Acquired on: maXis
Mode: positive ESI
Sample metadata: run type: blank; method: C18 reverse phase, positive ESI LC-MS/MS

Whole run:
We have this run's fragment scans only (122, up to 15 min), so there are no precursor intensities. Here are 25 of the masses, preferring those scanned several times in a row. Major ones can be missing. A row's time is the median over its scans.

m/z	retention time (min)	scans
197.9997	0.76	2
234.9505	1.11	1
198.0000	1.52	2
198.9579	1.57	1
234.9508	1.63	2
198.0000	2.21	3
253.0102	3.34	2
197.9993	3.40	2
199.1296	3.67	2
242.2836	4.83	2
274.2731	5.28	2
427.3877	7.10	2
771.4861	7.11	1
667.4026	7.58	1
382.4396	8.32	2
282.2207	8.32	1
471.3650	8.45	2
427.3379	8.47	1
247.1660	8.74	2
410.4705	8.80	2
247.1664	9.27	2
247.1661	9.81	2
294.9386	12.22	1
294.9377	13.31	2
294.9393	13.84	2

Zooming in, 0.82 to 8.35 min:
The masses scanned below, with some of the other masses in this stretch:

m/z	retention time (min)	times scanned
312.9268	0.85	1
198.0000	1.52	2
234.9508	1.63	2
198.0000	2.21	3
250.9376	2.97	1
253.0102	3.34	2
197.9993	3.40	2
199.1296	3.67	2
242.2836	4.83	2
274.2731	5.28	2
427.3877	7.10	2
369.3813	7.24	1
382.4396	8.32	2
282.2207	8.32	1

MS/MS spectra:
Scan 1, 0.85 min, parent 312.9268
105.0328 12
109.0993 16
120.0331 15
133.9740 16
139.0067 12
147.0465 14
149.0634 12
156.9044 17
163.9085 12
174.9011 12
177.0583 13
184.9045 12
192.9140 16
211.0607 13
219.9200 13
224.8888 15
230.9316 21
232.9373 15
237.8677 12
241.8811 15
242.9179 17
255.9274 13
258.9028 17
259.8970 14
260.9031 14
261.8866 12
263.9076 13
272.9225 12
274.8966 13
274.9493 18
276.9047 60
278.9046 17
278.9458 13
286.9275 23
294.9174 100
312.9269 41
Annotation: Mass differences fit H2O to 294.9174, 2 H2O to 276.9047.

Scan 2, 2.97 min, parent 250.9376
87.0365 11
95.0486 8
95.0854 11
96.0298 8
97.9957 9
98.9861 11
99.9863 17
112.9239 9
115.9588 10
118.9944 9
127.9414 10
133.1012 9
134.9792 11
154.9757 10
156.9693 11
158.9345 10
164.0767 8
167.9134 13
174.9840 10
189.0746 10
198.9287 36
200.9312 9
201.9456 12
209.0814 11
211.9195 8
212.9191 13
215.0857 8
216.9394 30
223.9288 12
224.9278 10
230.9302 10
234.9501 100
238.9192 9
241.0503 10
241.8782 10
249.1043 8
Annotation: No confident match or formula.

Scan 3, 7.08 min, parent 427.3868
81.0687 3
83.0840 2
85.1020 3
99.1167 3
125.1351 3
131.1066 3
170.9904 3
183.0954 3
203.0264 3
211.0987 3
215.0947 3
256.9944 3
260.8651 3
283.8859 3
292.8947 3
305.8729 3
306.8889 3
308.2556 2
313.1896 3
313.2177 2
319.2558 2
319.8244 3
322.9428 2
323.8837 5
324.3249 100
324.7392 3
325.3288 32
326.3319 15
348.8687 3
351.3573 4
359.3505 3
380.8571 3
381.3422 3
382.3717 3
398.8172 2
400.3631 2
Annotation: Ion C25H51N2O3+, likely [M+H]+ of C25H50N2O3; structure open. A better scan would help confirm this.
Structure candidates for C25H50N2O3 [M+H]+, most likely first:
- carboxymethyl-dimethyl-[3-(octadecanoylamino)propyl]azanium, CCCCCCCCCCCCCCCCCC(=O)NCCC[N+](C)(C)CC(=O)[O-]: 35%
- CC(C)CCCCCCCCCCCCCCC(=O)NCCC[N+](C)(C)CC(=O)[O-]: 8%
- other: 57%

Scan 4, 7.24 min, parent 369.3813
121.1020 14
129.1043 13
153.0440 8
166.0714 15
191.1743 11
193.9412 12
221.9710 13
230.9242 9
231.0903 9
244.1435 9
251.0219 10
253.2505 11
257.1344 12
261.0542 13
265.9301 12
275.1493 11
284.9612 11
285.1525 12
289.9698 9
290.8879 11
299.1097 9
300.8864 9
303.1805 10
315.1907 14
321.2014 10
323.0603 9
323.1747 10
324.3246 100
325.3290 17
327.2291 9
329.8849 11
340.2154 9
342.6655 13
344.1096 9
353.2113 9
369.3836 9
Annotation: Mass differences fit C2H7N to 324.3246. Ion formula probably C23H49N2O+. A better scan would help confirm this. Much of the strong signal is not assigned to this ion.

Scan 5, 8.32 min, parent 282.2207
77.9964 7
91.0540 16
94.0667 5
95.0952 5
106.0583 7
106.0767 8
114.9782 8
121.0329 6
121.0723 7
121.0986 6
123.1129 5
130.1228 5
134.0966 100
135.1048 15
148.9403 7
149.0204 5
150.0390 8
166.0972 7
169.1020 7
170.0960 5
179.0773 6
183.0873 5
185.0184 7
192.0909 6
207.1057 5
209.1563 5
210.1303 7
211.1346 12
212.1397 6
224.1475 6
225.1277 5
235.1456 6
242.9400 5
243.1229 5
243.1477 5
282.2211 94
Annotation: Ion C20H28N+, likely [M+H]+ of C20H27N; structure open. Class: Benzene and substituted derivatives.

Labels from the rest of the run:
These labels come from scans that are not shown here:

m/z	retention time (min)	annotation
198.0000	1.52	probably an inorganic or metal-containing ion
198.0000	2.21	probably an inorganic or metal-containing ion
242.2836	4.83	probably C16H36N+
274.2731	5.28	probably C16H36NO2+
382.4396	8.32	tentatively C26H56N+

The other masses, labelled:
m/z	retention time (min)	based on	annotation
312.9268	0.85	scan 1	unknown
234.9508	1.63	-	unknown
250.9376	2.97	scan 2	unknown
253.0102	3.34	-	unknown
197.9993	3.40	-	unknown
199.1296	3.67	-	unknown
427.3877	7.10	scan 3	probably C25H50N2O3 [M+H]+
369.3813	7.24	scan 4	tentatively C23H49N2O+ (the spectrum may be mixed)
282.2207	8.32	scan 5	probably C20H27N [M+H]+